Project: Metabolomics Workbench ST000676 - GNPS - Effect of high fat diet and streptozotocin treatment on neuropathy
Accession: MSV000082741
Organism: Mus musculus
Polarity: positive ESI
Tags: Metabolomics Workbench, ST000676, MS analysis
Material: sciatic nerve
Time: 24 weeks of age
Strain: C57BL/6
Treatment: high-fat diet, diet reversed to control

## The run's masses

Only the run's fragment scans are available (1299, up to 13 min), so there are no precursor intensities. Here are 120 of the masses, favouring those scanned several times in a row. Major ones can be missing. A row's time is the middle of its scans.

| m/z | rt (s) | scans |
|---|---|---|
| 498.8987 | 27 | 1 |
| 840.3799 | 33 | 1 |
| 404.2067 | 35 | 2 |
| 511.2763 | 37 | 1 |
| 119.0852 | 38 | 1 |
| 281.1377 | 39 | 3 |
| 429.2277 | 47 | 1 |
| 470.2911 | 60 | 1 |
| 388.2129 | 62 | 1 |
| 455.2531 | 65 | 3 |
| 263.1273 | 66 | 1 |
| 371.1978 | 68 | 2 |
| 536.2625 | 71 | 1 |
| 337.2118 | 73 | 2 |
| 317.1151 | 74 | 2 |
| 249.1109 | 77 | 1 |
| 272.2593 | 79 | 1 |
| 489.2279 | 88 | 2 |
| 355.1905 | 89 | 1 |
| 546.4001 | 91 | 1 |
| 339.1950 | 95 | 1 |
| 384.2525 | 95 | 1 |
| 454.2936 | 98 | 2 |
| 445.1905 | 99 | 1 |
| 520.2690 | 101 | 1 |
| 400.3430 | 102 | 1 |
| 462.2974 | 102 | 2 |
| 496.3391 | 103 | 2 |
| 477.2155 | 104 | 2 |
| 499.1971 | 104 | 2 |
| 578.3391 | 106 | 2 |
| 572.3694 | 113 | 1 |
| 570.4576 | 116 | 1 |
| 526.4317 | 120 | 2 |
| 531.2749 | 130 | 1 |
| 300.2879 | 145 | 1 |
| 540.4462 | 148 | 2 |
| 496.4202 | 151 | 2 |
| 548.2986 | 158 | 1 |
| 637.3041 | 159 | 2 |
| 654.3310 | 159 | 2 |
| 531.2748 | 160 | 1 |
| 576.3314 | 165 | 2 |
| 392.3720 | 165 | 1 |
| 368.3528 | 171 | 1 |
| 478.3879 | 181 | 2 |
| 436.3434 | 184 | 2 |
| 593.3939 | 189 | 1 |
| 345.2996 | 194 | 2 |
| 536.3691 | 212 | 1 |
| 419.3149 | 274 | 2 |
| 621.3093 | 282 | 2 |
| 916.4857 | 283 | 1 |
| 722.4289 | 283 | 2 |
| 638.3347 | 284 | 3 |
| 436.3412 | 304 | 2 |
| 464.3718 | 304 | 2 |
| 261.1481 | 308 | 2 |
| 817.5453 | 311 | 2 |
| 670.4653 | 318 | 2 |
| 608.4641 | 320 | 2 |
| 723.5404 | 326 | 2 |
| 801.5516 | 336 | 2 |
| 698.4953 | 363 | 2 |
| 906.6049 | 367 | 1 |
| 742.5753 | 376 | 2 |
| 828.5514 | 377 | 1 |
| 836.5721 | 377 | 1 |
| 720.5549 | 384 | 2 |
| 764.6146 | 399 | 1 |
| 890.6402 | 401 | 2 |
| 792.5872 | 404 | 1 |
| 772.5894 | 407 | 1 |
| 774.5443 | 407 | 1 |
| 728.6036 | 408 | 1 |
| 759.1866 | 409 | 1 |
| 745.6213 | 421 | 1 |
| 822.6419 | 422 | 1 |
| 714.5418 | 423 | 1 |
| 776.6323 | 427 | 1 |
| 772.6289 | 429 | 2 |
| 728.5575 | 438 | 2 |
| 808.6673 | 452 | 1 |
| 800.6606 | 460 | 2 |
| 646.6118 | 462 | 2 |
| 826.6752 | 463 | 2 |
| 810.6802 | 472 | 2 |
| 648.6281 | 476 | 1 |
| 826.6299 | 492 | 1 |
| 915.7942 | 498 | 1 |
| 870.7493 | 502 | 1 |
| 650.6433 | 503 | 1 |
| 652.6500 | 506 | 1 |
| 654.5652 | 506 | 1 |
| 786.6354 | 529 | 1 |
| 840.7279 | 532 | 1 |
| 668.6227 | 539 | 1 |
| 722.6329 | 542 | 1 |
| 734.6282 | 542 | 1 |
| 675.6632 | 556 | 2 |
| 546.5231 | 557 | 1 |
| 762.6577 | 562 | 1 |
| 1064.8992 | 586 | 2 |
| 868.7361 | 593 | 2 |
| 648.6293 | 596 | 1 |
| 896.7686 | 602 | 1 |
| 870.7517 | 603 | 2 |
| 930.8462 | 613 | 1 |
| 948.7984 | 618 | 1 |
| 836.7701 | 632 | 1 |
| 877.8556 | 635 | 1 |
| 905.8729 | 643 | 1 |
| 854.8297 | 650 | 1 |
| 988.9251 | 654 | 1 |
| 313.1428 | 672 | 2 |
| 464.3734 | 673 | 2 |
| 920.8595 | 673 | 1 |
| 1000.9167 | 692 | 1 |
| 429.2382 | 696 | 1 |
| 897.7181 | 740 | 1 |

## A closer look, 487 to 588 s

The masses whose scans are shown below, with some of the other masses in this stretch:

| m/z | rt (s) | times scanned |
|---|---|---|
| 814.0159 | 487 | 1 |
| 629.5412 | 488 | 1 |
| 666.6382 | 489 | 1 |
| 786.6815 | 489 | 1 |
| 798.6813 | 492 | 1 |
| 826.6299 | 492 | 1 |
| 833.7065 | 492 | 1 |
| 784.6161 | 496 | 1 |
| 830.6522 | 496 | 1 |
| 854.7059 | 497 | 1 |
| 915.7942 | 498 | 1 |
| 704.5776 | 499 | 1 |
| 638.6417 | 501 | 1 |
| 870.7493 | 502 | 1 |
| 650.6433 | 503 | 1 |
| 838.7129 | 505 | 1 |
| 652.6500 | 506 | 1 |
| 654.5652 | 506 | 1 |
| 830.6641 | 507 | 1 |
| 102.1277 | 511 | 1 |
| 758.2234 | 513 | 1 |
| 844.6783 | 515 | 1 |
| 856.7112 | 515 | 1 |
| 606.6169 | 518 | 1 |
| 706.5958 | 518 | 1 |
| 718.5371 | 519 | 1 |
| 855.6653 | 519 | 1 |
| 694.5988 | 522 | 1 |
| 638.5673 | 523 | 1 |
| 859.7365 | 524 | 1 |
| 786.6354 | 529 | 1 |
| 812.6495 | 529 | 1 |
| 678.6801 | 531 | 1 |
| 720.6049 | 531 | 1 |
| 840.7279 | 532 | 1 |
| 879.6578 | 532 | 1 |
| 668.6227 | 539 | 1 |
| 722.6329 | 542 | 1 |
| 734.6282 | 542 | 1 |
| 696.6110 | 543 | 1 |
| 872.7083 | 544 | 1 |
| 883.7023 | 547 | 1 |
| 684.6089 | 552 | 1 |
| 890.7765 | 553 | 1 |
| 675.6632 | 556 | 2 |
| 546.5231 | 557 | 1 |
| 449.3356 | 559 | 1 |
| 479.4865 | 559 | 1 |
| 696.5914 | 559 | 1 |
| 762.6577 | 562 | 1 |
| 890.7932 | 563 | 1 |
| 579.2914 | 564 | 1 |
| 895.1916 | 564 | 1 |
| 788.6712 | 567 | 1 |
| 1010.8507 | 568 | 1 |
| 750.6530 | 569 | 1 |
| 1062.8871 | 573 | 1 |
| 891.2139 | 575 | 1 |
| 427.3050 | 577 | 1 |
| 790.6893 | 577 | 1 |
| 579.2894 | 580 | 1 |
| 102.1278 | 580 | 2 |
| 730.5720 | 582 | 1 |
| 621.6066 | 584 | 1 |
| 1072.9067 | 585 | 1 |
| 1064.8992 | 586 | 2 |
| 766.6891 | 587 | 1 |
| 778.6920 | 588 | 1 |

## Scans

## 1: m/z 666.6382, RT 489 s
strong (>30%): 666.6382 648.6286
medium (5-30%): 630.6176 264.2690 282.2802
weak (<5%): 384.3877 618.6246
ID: Ion C42H84NO4+, likely [M+H]+ of C42H83NO4; structure open.
Assigned peaks:
666.6382 C42H84NO4+ precursor
648.6286 C42H82NO3+
630.6176 C42H80NO2+
282.2802 C18H36NO+
264.2690 C18H34N+

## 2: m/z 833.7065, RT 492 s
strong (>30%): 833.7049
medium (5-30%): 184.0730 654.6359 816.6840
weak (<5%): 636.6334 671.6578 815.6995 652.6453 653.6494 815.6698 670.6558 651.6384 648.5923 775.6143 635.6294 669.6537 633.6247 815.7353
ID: Losses from the precursor: H2O to 815.6995, C6H10O5 to 671.6578. Formula: undetermined. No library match.

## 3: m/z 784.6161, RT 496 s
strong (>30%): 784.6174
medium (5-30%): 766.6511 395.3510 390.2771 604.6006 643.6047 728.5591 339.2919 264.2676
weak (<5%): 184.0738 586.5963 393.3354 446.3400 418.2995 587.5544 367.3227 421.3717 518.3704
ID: Composition C45H87NO7P+; not identified further. Class: Glycerophospholipids.
Assigned peaks:
784.6174 C45H87NO7P+ precursor
728.5591 C41H79NO7P+
643.6047 C43H79O3+
604.6006 C40H78NO2+
446.3400 C24H49NO4P+
395.3510 C25H47O3+
393.3354 C25H45O3+
339.2919 C24H37N+•
264.2676 C18H34N+
184.0738 C5H15NO4P+

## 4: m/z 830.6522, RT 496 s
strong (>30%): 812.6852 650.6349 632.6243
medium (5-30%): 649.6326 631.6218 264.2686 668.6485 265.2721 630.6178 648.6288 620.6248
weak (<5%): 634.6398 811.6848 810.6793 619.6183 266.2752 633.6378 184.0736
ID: Ion formula probably C47H91NO8P+. What was isolated is the M+2 isotope of that ion.

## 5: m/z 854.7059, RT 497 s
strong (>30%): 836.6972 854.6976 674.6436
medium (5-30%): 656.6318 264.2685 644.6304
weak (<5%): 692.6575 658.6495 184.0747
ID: Losses from the precursor: H2O to 836.6972, C6H12O6 to 674.6436. Formula: undetermined. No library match.

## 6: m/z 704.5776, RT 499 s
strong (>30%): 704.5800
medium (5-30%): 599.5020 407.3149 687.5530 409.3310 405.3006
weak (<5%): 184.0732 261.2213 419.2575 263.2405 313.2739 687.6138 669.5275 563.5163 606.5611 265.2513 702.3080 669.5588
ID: Ion C43H78NO6+, likely [M+NH4]+ of C43H74O6; structure open. Class: Glycerolipids.
Assigned peaks:
704.5800 C43H78NO6+ precursor
687.5530 C43H75O6+
599.5020 C39H67O4+
409.3310 C25H45O4+
407.3149 C25H43O4+
405.3006 C25H41O4+
313.2739 C19H37O3+
261.2213 C18H29O+

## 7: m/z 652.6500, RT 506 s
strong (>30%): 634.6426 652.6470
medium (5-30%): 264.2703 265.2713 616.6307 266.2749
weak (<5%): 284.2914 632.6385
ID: Composition C42H84NO3+; not identified further. What was isolated is the M+2 isotope of that ion.

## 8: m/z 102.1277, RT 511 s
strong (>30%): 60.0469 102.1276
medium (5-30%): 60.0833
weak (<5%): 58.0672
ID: Ion formula probably C6H16N+.

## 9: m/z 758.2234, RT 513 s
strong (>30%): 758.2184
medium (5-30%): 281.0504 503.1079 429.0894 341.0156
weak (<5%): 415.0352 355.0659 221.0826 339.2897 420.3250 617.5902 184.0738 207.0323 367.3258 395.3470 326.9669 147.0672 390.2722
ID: Reads as siloxane background ion.

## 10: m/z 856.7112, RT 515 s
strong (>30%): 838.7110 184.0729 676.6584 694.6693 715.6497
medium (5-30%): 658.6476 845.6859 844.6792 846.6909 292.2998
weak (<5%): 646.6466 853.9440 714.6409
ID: ether phosphatidylcholine; PC O-42:2; C50H98NO7P; [M+H]+.
Assigned peaks:
694.6693 C44H88NO4+
676.6584 C44H86NO3+
658.6476 C44H84NO2+
646.6466 C43H84NO2+
292.2998 C20H38N+
184.0729 C5H15NO4P+

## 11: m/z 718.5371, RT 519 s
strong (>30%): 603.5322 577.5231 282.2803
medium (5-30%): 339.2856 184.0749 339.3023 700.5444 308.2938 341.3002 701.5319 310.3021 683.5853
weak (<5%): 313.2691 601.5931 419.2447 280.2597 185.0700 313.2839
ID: Composition C39H77NO8P+; not identified further. Class: Glycerophospholipids. A better scan would help confirm this.
Assigned peaks:
339.3023 C25H39+
308.2938 C20H38NO+
282.2803 C18H36NO+
184.0749 C12H10NO+

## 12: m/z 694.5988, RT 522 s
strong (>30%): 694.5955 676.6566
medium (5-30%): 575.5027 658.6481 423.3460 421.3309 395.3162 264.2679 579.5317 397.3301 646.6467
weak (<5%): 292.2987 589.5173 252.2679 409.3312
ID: Ion formula probably C42H80NO6+. A better scan would help confirm this.

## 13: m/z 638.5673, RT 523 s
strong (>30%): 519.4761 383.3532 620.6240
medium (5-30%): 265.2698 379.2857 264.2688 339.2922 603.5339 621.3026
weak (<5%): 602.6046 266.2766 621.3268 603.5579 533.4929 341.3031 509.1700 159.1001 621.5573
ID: Ion C39H76NO5+, likely [M+NH4]+ of C39H72O5; structure open.
Assigned peaks:
603.5339 C39H71O4+
519.4761 C34H63O3+
383.3532 C24H47O3+
264.2688 C18H34N+

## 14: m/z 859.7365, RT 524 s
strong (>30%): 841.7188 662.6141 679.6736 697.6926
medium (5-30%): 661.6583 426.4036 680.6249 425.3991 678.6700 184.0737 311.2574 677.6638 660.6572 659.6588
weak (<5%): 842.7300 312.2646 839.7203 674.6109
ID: Ion formula probably C50H100NO9+. What was isolated is the M+1 isotope of that ion.

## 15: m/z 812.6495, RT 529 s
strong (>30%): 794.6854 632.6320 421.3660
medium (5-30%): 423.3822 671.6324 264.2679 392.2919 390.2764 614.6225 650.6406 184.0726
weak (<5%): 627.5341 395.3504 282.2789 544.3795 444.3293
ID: Composition C47H91NO7P+; not identified further. Class: Glycerophospholipids.
Assigned peaks:
671.6324 C45H83O3+
650.6406 C42H84NO3+
632.6320 C42H82NO2+
614.6225 C42H80NO+
423.3822 C27H51O3+
421.3660 C27H49O3+
264.2679 C18H34N+
184.0726 C5H15NO4P+

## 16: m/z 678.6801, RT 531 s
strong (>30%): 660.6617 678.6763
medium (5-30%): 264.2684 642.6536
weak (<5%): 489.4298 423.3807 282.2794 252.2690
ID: A weak lead: Cer 44:1;O2, C44H87NO3, [M+H]+.
Assigned peaks:
678.6763 C44H88NO3+ precursor
660.6617 C44H86NO2+
642.6536 C44H84NO+
264.2684 C18H34N+

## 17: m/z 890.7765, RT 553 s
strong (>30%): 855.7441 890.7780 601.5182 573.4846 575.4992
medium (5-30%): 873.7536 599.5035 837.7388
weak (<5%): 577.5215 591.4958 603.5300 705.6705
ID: Ion formula probably C55H104NO7+.
Assigned peaks:
890.7780 C55H104NO7+ precursor
873.7536 C55H101O7+
855.7441 C55H99O6+
601.5182 C39H69O4+
577.5215 C37H69O4+
575.4992 C37H67O4+
573.4846 C37H65O4+

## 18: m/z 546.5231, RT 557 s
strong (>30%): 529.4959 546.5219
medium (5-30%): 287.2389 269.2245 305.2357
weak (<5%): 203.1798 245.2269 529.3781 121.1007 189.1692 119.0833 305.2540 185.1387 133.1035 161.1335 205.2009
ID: Ion C36H68NO2+, likely [M+NH4]+ of C36H64O2; structure open.
Ranked candidates for C36H64O2 [M+NH4]+:
hexadecyl (5Z,8Z,11Z,14Z)-icosa-5,8,11,14-tetraenoate, CCCCCC=CCC=CCC=CCC=CCCCC(=O)OCCCCCCCCCCCCCCCC: 0.52
other: 0.48
Assigned peaks:
546.5219 C36H68NO2+ precursor
529.4959 C36H65O2+
269.2245 C20H29+
245.2269 C18H29+
203.1798 C15H23+

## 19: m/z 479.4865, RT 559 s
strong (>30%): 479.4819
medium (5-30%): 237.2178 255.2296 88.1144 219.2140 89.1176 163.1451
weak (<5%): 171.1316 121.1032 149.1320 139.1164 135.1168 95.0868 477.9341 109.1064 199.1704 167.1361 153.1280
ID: Fragments with one fitting formula: 153.1280 C10H17O+, 149.1320 C11H17+, 135.1168 C10H15+. Formula: undetermined. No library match.

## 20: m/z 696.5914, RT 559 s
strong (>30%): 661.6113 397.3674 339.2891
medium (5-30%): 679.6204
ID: Ion formula probably C45H78NO4+. A better scan would help confirm this.

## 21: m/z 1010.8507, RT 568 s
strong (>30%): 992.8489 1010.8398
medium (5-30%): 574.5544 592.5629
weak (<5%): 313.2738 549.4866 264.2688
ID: Ion C60H116NO10+, likely [M+H]+ of C60H115NO10; structure open. A better scan would help confirm this.
Ranked candidates for C60H115NO10 [M+H]+:
CCCCCCCCCCCCCC=CC(O)C(COC1OC(CO)C(O)C(O)C1OC(=O)CCCCCCCCCCCCCCC)NC(=O)C(O)CCCCCCCCCCCCCCCCCC: 0.20
other: 0.80
Assigned peaks:
992.8489 C60H114NO9+
592.5629 C38H74NO3+
574.5544 C38H72NO2+
313.2738 C19H37O3+

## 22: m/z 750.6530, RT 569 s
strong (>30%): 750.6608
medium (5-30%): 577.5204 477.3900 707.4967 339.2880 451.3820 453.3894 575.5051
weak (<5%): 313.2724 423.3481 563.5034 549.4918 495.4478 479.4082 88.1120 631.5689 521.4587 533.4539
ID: Ion C46H88NO6+, likely [M+NH4]+ of C46H84O6; structure open. Class: Glycerolipids.
Assigned peaks:
750.6608 C46H88NO6+ precursor
631.5689 C44H73NO+•
577.5204 C37H69O4+
575.5051 C37H67O4+
563.5034 C36H67O4+
533.4539 C34H61O4+
521.4587 C33H61O4+
479.4082 C30H55O4+
423.3481 C26H47O4+
339.2880 C21H39O3+
313.2724 C19H37O3+

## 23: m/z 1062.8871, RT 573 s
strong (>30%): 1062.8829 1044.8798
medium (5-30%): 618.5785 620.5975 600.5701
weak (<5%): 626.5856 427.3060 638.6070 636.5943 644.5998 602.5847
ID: Ion C64H120NO10+, likely [M+H]+ of C64H119NO10; structure open. Class: Sphingolipids.
Ranked candidates for C64H119NO10 [M+H]+:
CCCCCCC=CCCCCCCCCCC(=O)OC1C(OCC(NC(=O)C(O)CCCCCCCCCCC=CCCCCCCCC)C(O)C=CCCCCCCCCCCCCC)OC(CO)C(O)C1O: 0.49
CCCCCCC=CCCCCCCCCCC(=O)OC1C(OCC(NC(=O)C(O)CCCCCCCCCCCCC=CCCCCCCCC)C(O)C=CCCCCCCCCCCC)OC(CO)C(O)C1O: 0.14
other: 0.37
Assigned peaks:
1062.8829 C64H120NO10+ precursor
1044.8798 C64H118NO9+
626.5856 C42H76NO2+
620.5975 C40H78NO3+
618.5785 C40H76NO3+
600.5701 C40H74NO2+

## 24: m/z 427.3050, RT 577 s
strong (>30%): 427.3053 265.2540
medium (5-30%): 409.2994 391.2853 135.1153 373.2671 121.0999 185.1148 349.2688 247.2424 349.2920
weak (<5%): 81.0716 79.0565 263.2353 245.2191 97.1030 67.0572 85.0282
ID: Ion formula probably C24H43O6+. A better scan would help confirm this.

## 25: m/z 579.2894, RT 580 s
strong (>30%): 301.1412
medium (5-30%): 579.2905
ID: Composition C32H44NaO8+; not identified further. A better scan would help confirm this.

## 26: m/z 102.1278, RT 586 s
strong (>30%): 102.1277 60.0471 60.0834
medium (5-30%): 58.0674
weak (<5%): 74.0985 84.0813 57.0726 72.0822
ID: Ion formula probably C6H16N+.

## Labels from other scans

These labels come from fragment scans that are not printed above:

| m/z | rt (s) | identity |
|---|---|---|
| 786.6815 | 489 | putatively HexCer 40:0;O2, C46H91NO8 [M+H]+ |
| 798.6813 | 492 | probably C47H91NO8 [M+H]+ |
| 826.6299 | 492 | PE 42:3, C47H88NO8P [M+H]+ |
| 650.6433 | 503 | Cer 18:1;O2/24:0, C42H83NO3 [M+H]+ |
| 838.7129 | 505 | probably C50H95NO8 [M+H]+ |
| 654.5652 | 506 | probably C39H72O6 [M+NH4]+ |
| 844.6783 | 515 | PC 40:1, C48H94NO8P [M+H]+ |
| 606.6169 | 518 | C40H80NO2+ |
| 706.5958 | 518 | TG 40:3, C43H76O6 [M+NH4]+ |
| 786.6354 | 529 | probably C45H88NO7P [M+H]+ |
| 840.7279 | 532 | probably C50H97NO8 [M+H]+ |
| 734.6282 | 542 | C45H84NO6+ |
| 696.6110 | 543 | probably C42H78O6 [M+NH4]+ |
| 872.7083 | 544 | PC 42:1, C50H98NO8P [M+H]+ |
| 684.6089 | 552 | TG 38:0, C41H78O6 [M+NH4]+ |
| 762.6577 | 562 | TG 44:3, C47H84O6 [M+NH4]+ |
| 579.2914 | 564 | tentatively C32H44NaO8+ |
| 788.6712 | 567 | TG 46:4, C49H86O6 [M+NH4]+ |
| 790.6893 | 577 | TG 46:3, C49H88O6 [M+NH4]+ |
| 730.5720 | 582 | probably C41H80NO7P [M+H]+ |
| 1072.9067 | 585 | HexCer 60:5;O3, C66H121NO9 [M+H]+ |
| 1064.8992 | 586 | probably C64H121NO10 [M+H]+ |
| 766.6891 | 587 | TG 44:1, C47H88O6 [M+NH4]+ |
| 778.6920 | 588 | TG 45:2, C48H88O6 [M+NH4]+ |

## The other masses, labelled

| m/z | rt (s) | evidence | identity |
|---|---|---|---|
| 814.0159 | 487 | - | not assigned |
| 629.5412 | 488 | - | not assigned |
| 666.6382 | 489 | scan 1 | probably C42H83NO4 [M+H]+ |
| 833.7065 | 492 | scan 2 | not assigned |
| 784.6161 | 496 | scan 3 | C45H87NO7P+ |
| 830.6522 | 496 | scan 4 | perhaps an isotope peak of C47H91NO8P+ |
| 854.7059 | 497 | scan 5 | not assigned |
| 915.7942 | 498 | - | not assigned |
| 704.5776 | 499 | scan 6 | probably C43H74O6 [M+NH4]+ |
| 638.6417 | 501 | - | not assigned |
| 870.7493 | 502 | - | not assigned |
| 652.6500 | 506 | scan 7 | perhaps an isotope peak of C42H84NO3+ |
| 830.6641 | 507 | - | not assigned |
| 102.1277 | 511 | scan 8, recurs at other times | tentatively C6H16N+ (perhaps background, or a peak's tail) |
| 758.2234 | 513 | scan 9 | probably a siloxane background ion |
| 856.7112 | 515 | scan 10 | PC O-42:2, C50H98NO7P [M+H]+ |
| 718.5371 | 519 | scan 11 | probably C39H77NO8P+ |
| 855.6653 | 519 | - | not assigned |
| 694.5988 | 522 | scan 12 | tentatively C42H80NO6+ |
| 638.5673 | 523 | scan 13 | probably C39H72O5 [M+NH4]+ |
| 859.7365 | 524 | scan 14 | perhaps an isotope peak of C50H100NO9+ |
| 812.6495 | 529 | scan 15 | C47H91NO7P+ |
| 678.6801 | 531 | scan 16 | tentatively Cer 44:1;O2, C44H87NO3 [M+H]+ |
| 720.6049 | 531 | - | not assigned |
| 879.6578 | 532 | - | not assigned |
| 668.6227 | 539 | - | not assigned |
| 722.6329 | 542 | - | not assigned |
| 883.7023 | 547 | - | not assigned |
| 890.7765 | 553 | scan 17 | tentatively C55H104NO7+ |
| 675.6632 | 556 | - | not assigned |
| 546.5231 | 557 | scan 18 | probably C36H64O2 [M+NH4]+ |
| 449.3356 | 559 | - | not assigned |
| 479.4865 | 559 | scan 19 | not assigned |
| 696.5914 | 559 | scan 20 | tentatively C45H78NO4+ |
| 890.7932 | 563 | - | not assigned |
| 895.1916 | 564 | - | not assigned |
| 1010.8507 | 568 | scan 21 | probably C60H115NO10 [M+H]+ |
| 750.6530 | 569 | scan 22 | probably C46H84O6 [M+NH4]+ |
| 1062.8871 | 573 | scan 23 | probably C64H119NO10 [M+H]+ |
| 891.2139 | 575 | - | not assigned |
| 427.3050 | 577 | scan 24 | tentatively C24H43O6+ |
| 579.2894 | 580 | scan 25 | probably C32H44NaO8+ |
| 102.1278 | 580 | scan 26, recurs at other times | tentatively C6H16N+ (perhaps background, or a peak's tail) |
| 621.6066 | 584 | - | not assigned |